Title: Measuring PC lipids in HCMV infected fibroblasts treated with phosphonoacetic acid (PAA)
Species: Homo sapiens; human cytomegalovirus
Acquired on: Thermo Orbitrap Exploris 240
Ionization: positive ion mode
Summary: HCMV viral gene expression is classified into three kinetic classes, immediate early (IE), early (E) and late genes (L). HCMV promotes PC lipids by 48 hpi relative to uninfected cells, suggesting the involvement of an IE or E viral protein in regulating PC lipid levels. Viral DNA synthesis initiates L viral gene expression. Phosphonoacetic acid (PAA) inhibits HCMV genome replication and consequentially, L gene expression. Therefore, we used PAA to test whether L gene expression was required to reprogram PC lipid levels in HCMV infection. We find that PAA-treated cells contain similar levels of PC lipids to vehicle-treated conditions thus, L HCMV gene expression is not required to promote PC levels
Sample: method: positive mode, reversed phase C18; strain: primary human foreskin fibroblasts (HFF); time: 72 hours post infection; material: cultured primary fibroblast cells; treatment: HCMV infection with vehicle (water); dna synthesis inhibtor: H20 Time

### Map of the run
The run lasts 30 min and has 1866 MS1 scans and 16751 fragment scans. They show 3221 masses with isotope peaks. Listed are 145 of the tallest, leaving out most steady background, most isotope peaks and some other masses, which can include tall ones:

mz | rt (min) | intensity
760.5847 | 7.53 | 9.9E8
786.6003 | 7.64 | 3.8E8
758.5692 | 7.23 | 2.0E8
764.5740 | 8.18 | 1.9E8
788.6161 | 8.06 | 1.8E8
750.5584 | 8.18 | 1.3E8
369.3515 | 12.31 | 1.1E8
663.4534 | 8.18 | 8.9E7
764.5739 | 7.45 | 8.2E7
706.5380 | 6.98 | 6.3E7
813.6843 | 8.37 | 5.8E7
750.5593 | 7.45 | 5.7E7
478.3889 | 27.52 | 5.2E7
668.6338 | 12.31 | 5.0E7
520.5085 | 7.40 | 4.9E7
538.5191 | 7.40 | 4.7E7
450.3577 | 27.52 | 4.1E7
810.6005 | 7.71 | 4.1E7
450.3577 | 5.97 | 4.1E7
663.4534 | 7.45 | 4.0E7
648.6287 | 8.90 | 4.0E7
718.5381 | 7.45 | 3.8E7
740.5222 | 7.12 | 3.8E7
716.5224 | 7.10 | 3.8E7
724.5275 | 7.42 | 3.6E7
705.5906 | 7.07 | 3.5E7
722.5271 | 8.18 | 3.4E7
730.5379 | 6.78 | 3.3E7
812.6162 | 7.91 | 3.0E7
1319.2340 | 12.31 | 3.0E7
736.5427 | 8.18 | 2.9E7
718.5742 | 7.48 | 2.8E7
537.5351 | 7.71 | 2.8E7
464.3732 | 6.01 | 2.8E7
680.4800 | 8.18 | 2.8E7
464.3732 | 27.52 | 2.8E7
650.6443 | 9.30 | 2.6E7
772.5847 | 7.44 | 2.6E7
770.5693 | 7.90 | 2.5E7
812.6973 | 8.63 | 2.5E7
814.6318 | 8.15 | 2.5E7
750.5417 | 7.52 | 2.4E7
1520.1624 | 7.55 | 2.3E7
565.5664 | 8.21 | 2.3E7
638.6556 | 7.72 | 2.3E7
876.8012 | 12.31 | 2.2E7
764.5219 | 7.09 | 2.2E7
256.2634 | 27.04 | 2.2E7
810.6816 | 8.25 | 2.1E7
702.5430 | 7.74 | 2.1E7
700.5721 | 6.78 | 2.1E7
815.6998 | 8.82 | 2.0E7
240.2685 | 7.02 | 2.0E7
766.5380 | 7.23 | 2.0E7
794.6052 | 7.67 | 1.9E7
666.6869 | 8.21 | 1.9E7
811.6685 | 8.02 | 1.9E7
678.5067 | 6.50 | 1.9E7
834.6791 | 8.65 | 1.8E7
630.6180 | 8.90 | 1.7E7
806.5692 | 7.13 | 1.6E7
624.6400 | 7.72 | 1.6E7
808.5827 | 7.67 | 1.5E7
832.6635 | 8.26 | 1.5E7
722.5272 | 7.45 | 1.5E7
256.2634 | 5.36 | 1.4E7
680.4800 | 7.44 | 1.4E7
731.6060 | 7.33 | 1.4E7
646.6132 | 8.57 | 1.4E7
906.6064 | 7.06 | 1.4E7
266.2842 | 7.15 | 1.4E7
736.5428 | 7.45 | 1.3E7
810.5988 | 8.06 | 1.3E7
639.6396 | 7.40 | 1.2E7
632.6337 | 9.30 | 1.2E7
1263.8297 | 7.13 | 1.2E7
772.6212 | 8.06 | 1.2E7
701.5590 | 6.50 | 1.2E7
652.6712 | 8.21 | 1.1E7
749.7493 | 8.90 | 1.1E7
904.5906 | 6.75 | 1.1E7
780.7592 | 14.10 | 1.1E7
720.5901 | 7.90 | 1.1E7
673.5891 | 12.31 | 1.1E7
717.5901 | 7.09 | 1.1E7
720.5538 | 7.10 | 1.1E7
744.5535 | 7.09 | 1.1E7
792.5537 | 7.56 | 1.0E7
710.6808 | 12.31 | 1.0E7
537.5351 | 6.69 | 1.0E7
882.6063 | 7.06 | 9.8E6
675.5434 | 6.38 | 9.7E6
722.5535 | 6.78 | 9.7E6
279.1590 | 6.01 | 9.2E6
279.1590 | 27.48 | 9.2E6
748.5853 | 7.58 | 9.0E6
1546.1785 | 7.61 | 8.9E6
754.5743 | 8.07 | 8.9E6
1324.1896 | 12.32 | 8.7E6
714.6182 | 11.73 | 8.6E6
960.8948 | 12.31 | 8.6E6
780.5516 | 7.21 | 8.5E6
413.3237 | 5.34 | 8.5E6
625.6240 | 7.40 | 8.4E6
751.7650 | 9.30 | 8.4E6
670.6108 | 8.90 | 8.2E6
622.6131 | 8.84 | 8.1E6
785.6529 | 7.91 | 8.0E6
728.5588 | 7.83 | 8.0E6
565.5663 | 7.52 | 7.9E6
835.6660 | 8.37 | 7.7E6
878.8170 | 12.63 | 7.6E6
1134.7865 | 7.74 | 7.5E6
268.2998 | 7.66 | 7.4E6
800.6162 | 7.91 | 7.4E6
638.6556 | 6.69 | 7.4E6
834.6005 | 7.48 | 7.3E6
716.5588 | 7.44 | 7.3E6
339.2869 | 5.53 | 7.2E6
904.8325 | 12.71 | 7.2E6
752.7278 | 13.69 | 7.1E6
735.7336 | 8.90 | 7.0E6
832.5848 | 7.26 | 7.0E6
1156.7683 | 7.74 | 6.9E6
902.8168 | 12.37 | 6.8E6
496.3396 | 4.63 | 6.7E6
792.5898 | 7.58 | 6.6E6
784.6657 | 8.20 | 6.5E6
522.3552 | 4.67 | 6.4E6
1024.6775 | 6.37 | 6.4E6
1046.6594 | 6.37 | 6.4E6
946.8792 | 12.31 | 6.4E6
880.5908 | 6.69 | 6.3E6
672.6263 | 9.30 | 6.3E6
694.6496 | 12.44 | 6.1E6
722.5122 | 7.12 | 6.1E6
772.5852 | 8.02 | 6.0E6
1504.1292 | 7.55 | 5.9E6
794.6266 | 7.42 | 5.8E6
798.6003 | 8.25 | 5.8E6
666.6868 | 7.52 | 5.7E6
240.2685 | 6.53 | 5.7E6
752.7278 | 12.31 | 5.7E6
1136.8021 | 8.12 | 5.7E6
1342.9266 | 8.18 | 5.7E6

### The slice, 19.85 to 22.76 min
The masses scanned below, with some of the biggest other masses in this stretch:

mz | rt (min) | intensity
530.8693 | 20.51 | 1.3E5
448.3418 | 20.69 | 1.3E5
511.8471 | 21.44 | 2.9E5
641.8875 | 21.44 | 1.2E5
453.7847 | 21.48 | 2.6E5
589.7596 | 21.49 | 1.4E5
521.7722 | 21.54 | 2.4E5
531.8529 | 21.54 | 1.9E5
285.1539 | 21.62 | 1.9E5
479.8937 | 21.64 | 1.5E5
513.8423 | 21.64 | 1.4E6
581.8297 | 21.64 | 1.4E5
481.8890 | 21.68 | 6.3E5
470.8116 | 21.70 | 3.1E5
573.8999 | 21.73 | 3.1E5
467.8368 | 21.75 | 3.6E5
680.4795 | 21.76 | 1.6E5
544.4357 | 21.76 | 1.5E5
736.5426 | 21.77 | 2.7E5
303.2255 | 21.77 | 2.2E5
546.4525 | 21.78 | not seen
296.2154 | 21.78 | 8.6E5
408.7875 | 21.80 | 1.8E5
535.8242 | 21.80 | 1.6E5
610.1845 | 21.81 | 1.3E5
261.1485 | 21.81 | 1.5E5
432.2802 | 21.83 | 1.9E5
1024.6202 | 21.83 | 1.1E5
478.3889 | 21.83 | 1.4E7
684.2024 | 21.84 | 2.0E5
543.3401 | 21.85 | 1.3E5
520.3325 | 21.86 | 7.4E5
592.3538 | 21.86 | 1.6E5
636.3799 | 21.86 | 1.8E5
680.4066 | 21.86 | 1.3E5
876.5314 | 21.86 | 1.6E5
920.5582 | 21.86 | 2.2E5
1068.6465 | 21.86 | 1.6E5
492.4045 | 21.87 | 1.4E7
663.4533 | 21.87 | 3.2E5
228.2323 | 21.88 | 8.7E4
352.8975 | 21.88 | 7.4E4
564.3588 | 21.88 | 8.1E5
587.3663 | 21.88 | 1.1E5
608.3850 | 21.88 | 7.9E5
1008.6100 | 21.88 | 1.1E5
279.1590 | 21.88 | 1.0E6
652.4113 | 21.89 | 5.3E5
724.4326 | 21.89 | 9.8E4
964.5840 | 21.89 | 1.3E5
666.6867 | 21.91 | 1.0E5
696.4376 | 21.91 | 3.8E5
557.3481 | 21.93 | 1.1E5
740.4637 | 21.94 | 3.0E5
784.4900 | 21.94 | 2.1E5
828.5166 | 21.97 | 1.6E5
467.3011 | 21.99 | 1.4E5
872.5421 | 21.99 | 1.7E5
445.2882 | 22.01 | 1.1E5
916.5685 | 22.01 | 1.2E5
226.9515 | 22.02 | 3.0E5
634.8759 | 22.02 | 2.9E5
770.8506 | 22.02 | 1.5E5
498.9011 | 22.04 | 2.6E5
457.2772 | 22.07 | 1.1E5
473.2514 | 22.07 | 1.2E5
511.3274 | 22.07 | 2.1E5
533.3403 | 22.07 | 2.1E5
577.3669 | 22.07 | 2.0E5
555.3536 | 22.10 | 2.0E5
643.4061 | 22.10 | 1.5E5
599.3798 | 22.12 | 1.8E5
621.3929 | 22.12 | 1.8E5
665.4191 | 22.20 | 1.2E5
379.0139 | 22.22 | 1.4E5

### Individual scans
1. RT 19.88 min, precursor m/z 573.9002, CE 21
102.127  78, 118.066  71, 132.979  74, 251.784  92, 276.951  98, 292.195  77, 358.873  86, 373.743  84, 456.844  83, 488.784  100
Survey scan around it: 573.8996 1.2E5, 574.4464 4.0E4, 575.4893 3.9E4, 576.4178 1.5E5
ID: Likely inorganic or metal-containing ion. Confidence 0.65.

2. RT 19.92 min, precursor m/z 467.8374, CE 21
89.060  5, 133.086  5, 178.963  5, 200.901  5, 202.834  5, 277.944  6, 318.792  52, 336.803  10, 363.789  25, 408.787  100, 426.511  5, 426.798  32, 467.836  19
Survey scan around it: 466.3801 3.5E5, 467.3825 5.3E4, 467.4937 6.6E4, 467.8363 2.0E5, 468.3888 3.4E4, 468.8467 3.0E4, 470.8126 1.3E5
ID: Likely inorganic or metal-containing ion. Confidence 0.80.

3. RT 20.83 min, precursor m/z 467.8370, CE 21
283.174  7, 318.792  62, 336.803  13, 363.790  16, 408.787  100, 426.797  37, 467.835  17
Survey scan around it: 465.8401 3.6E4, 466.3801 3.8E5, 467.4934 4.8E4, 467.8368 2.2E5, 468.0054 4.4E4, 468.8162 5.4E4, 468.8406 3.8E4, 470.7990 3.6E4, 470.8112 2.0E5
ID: Likely inorganic or metal-containing ion. Confidence 0.80.

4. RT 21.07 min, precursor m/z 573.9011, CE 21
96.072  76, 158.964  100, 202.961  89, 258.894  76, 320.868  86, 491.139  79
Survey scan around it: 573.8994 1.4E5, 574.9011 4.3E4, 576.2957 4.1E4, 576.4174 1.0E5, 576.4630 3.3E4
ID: Likely inorganic or metal-containing ion. Confidence 0.65.

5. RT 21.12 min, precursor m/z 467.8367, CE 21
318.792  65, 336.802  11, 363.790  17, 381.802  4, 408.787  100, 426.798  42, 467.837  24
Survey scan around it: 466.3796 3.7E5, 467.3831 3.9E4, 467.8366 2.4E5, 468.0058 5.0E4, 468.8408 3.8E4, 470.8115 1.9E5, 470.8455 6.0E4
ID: Likely inorganic or metal-containing ion. Confidence 0.80.

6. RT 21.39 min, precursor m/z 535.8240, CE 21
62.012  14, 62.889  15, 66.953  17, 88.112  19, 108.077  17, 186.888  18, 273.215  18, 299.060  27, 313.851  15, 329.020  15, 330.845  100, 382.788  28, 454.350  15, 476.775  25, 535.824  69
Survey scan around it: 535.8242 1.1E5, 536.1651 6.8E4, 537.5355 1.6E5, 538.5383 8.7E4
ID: Likely inorganic or metal-containing ion. A better scan would help confirm this. Confidence 0.77.

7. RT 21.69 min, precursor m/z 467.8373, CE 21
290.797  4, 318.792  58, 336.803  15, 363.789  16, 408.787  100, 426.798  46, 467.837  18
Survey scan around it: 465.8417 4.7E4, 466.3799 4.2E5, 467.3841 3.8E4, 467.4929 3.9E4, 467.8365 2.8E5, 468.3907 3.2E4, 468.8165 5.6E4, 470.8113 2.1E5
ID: Likely inorganic or metal-containing ion. Confidence 0.80.

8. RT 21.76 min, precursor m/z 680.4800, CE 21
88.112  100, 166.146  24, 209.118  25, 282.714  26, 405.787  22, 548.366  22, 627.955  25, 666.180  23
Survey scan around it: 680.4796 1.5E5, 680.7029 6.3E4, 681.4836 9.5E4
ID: Composition C42H67NO4P+; not identified further. Another ion of the same compound would help confirm this.

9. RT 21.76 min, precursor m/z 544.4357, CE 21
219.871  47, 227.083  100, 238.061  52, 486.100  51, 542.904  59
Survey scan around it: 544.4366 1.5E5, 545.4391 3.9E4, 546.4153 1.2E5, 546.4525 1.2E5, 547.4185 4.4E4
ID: Tentative composition C34H58NO4+. A better scan would help confirm this.

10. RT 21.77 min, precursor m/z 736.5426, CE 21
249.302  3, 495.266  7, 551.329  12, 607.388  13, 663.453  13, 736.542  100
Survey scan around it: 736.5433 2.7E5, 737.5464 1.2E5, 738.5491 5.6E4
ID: Tentative composition C51H71NNaO+. A better scan would help confirm this. Confidence 0.85.
Fragment ions: 736.542 = precursor | 663.453 = C47H60NaO+ (loss of C4H11N) | 551.329 = C39H44NaO+ | 495.266 = C35H36NaO+

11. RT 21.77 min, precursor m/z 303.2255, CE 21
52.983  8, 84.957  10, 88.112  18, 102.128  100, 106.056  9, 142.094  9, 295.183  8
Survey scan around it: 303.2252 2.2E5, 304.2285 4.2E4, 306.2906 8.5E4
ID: Unassigned.

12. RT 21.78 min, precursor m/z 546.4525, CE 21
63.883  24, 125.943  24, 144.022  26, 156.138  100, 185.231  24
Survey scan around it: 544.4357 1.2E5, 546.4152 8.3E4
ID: Candidate ion formulas, none certain: C34H60NO4+, score 0.23.

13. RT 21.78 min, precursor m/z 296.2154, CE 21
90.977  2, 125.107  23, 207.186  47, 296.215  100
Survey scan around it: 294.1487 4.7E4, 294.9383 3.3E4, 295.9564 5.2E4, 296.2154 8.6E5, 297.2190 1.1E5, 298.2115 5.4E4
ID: Candidate ion formulas, none certain: C16H30N3S+, score 0.87. Top candidate: [M+H]+ of C16H29N3S. If C16H30N3S+: assigned product ions: 207.186 C13H23N2+, 125.107 C7H13N2+.

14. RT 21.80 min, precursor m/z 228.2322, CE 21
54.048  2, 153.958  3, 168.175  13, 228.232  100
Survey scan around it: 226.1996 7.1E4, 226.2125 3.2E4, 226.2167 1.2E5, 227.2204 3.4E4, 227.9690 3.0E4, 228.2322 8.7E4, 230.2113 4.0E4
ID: Tentative composition C14H30NO+. Confidence 0.90.
Fragment ions: 228.232 = precursor | 168.175 = C11H22N+ (loss of C3H8O)

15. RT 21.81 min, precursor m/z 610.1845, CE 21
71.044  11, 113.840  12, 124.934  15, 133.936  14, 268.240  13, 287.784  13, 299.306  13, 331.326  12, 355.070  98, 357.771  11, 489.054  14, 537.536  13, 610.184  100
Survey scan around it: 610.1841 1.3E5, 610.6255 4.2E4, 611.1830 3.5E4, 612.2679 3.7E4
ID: Likely siloxane background ion. A better scan would help confirm this. Confidence 0.93.

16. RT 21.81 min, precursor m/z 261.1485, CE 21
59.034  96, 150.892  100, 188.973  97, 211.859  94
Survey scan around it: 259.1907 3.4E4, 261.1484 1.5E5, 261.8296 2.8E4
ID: Tentative composition C16H21O3+. Another ion of the same compound would help confirm this.

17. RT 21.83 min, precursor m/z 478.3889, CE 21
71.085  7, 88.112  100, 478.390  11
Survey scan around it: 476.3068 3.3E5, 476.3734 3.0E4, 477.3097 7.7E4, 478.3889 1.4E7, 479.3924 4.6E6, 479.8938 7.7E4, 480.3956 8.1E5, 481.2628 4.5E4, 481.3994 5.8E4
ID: Tentative composition C29H52NO4+. Confidence 0.72. Class: Steroids and steroid derivatives.
Fragment ions: 478.390 = precursor | 88.112 = C5H14N+ | 71.085 = C5H11+

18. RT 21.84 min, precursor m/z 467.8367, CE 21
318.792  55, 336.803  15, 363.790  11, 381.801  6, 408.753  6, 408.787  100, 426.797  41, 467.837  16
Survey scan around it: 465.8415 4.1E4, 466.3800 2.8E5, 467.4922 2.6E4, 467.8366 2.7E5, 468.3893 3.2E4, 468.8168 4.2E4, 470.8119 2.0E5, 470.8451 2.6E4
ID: Likely inorganic or metal-containing ion. Confidence 0.80.

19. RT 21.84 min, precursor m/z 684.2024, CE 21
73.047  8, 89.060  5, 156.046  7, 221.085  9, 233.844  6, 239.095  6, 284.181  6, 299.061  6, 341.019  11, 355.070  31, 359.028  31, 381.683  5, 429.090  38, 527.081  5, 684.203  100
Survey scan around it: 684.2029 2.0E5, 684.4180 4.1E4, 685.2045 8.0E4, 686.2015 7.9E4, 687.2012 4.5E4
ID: Likely siloxane background ion. Confidence 0.95.

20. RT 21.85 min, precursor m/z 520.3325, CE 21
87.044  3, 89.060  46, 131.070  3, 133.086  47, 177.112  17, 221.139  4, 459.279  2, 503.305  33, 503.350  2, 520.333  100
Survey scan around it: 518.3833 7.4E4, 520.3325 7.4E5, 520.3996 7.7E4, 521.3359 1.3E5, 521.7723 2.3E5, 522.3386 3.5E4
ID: Tentative: undecaethylene glycol (C22H46O12, [M+NH4]+), OCCOCCOCCOCCOCCOCCOCCOCCOCCOCCOCCO, or a close isomer.
Fragment ions: 520.333 = precursor | 503.305 = C22H47O12+ (loss of NH3) | 221.139 = C10H21O5+ | 177.112 = C8H17O4+ | 133.086 = C6H13O3+ | 131.070 = C6H11O3+ | 89.060 = C4H9O2+ | 87.044 = C4H7O2+

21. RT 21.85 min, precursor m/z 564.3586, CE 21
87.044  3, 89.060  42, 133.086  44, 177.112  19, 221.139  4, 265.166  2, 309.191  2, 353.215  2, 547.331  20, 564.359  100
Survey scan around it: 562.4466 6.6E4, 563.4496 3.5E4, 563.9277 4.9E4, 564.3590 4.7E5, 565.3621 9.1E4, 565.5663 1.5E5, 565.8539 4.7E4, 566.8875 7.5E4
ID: Tentative: dodecaethylene glycol (C24H50O13, [M+NH4]+), OCCOCCOCCOCCOCCOCCOCCOCCOCCOCCOCCOCCO, or a close isomer.
Fragment ions: 564.359 = precursor | 547.331 = C24H51O13+ (loss of NH3) | 309.191 = C14H29O7+ | 221.139 = C10H21O5+ | 177.112 = C8H17O4+ | 133.086 = C6H13O3+ | 89.060 = C4H9O2+ | 87.044 = C4H7O2+

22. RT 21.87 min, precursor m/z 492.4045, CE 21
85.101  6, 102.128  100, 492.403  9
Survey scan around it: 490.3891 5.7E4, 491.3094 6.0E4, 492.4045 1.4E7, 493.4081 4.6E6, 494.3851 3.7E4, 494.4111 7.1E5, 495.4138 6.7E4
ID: Tentative composition C30H54NO4+. A better scan would help confirm this. Confidence 0.72.
Fragment ions: 492.403 = precursor | 102.128 = C6H16N+ | 85.101 = C6H13+

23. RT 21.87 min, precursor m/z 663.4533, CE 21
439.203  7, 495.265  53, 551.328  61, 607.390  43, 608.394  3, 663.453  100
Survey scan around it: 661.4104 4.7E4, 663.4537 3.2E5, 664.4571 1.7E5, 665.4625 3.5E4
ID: [M+H]+ of C42H63O4P; probably Tris(2,4-di-tert-butylphenyl)phosphate, CC(C)(C)c1ccc(OP(=O)(Oc2ccc(C(C)(C)C)cc2C(C)(C)C)Oc2ccc(C(C)(C)C)cc2C(C)(C)C)c(C(C)(C)C)c1 or a near isomer. Confidence 0.75. Class: Organic phosphoric acids and derivatives.
Possible structures for C42H63O4P [M+H]+ (probability): Tris(2,4-di-tert-butylphenyl)phosphate, CC(C)(C)c1ccc(OP(=O)(Oc2ccc(C(C)(C)C)cc2C(C)(C)C)Oc2ccc(C(C)(C)C)cc2C(C)(C)C)c(C(C)(C)C)c1: 40% | tris(3,5-ditert-butylphenyl) phosphate, CC(C)(C)c1cc(OP(=O)(Oc2cc(C(C)(C)C)cc(C(C)(C)C)c2)Oc2cc(C(C)(C)C)cc(C(C)(C)C)c2)cc(C(C)(C)C)c1: 4% | other: 56%
Fragment ions: 663.453 = precursor | 607.390 = C38H56O4P+ (loss of C4H8) | 551.328 = C34H48O4P+ | 495.265 = C30H40O4P+ | 439.203 = C26H32O4P+

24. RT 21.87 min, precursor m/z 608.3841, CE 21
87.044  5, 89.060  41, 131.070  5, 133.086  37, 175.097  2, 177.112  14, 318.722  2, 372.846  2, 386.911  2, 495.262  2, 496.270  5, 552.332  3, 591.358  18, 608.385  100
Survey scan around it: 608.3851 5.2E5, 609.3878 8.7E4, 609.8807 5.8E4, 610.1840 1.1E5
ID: Best structure, with high confidence: HO-PEG13-OH, OCCOCCOCCOCCOCCOCCOCCOCCOCCOCCOCCOCCOCCO (C26H54O14, [M+NH4]+). Confidence 0.94. Class: Organooxygen compounds.
Possible structures for C26H54O14 [M+NH4]+ (probability): HO-PEG13-OH, OCCOCCOCCOCCOCCOCCOCCOCCOCCOCCOCCOCCOCCO: 94% | other: 6%
Fragment ions: 608.385 = precursor | 591.358 = C26H55O14+ (loss of NH3) | 177.112 = C8H17O4+ from *CCOCCOCCOCCO | 175.097 = C8H15O4+ | 133.086 = C6H13O3+ from *CCOCCOCCO | 131.070 = C6H11O3+ | 89.060 = C4H9O2+ from *CCOCCO | 87.044 = C4H7O2+

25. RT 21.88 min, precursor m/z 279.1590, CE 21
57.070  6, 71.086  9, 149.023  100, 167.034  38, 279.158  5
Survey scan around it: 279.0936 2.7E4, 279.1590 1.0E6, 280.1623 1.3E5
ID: Tentatively MEHP, CCCCC(CC)COC(=O)c1ccccc1C(=O)O (C16H22O4, [M+H]+). Confidence 0.67. Class: Benzene and substituted derivatives.
Possible structures for C16H22O4 [M+H]+ (probability): MEHP, CCCCC(CC)COC(=O)c1ccccc1C(=O)O: 67% | Octyl hydrogen phthalate, CCCCCCCCOC(=O)c1ccccc1C(=O)O: 4% | other: 29%
Fragment ions: 279.158 = precursor | 167.034 = C8H7O4+ | 149.023 = C8H5O3+ | 71.086 = C5H11+ | 57.070 = C4H9+

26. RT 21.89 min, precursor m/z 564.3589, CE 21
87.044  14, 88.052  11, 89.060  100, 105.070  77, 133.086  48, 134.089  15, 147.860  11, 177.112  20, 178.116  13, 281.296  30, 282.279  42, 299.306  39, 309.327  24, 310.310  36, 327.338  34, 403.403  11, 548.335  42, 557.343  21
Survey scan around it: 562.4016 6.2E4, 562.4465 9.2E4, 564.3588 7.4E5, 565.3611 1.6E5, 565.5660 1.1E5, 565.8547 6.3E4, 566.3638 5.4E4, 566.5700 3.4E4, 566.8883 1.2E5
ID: Tentative composition C24H54NO13+. Confidence 0.76.
Fragment ions: 310.310 = C20H40NO+ | 282.279 = C18H36NO+ | 177.112 = C8H17O4+ | 133.086 = C6H13O3+ | 105.070 = C8H9+ | 89.060 = C4H9O2+ | 87.044 = C4H7O2+

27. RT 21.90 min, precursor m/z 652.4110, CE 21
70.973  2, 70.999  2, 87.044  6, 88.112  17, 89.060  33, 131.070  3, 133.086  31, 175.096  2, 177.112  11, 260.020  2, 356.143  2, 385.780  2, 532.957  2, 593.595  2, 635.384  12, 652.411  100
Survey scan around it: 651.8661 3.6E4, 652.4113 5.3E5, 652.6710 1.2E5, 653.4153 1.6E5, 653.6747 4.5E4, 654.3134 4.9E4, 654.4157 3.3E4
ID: Composition C28H62NO15+; not identified further. Confidence 1.00. Class: Organooxygen compounds.
Fragment ions: 652.411 = precursor | 635.384 = C28H59O15+ (loss of NH3) | 177.112 = C8H17O4+ | 175.096 = C8H15O4+ | 133.086 = C6H13O3+ | 131.070 = C6H11O3+ | 89.060 = C4H9O2+ | 87.044 = C4H7O2+

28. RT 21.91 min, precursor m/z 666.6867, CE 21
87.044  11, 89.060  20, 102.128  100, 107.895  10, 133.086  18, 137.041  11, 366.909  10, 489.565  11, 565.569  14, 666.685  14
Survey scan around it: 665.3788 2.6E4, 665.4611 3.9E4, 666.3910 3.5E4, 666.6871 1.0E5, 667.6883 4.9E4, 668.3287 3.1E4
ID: No confident match or formula.

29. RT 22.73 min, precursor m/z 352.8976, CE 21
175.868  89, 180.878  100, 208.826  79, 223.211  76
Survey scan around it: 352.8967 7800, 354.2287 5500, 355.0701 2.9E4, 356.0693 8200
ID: Likely inorganic or metal-containing ion. Confidence 0.65.

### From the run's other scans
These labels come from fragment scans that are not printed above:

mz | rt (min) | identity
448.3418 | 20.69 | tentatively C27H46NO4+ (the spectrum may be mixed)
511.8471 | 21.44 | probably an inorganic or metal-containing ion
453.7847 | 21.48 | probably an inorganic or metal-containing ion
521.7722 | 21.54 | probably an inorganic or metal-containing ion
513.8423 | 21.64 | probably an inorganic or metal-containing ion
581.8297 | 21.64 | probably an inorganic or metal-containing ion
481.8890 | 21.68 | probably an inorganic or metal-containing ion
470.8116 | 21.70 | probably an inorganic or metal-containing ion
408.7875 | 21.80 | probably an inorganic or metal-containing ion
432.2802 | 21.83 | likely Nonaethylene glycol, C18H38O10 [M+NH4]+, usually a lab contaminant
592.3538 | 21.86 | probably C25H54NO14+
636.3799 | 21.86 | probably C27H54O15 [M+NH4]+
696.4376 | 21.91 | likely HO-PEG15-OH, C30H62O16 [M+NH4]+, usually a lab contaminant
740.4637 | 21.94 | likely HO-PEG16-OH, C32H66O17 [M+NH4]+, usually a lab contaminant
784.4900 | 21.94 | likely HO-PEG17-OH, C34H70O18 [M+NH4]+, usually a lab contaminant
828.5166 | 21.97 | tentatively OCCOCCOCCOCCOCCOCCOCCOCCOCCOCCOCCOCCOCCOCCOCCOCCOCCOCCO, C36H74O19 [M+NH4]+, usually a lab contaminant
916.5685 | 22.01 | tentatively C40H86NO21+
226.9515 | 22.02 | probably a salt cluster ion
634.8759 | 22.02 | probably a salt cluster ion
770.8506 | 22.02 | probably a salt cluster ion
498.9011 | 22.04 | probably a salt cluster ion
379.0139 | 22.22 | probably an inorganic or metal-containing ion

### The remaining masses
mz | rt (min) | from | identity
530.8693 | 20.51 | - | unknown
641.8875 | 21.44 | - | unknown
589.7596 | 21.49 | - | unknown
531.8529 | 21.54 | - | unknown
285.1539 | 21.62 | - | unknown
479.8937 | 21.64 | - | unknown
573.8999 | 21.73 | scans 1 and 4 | probably an inorganic or metal-containing ion
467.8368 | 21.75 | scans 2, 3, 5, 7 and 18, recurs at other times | probably an inorganic or metal-containing ion (perhaps background, or a peak's tail)
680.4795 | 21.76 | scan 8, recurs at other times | probably C42H67NO4P+ (perhaps background, or a peak's tail)
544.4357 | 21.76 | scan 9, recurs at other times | tentatively C34H58NO4+ (perhaps background, or a peak's tail)
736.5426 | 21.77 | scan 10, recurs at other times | tentatively C51H71NNaO+ (perhaps background, or a peak's tail)
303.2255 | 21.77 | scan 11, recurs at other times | unknown (perhaps background, or a peak's tail)
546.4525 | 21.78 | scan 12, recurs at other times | unknown (perhaps background, or a peak's tail)
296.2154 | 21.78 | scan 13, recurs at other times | unknown (perhaps background, or a peak's tail)
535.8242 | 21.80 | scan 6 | probably an inorganic or metal-containing ion
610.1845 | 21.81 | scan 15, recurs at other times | probably a siloxane background ion (perhaps background, or a peak's tail)
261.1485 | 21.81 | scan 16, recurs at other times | tentatively C16H21O3+ (perhaps background, or a peak's tail)
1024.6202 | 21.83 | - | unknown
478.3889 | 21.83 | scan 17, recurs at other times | tentatively C29H52NO4+ (perhaps background, or a peak's tail)
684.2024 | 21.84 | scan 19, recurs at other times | probably a siloxane background ion (perhaps background, or a peak's tail)
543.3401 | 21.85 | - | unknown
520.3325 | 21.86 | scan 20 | tentatively undecaethylene glycol or an isomer, C22H46O12 [M+NH4]+, usually a lab contaminant
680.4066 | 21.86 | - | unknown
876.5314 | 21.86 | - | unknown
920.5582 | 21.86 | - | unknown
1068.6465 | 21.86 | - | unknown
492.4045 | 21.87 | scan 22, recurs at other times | tentatively C30H54NO4+ (perhaps background, or a peak's tail)
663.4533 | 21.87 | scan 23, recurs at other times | likely Tris(2,4-di-tert-butylphenyl)phosphate or an isomer, C42H63O4P [M+H]+, usually a lab contaminant (perhaps background, or a peak's tail)
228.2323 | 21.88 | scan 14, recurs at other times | tentatively C14H30NO+ (perhaps background, or a peak's tail)
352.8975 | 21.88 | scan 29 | probably an inorganic or metal-containing ion
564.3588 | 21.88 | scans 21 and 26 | tentatively dodecaethylene glycol or an isomer, C24H50O13 [M+NH4]+, usually a lab contaminant
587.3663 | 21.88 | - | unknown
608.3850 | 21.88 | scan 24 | HO-PEG13-OH, C26H54O14 [M+NH4]+, usually a lab contaminant
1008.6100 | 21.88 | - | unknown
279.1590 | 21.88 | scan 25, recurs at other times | tentatively MEHP, C16H22O4 [M+H]+, usually a lab contaminant (perhaps background, or a peak's tail)
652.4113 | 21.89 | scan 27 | C28H62NO15+
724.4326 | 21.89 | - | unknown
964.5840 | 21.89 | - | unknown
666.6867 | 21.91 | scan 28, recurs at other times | unknown (perhaps background, or a peak's tail)
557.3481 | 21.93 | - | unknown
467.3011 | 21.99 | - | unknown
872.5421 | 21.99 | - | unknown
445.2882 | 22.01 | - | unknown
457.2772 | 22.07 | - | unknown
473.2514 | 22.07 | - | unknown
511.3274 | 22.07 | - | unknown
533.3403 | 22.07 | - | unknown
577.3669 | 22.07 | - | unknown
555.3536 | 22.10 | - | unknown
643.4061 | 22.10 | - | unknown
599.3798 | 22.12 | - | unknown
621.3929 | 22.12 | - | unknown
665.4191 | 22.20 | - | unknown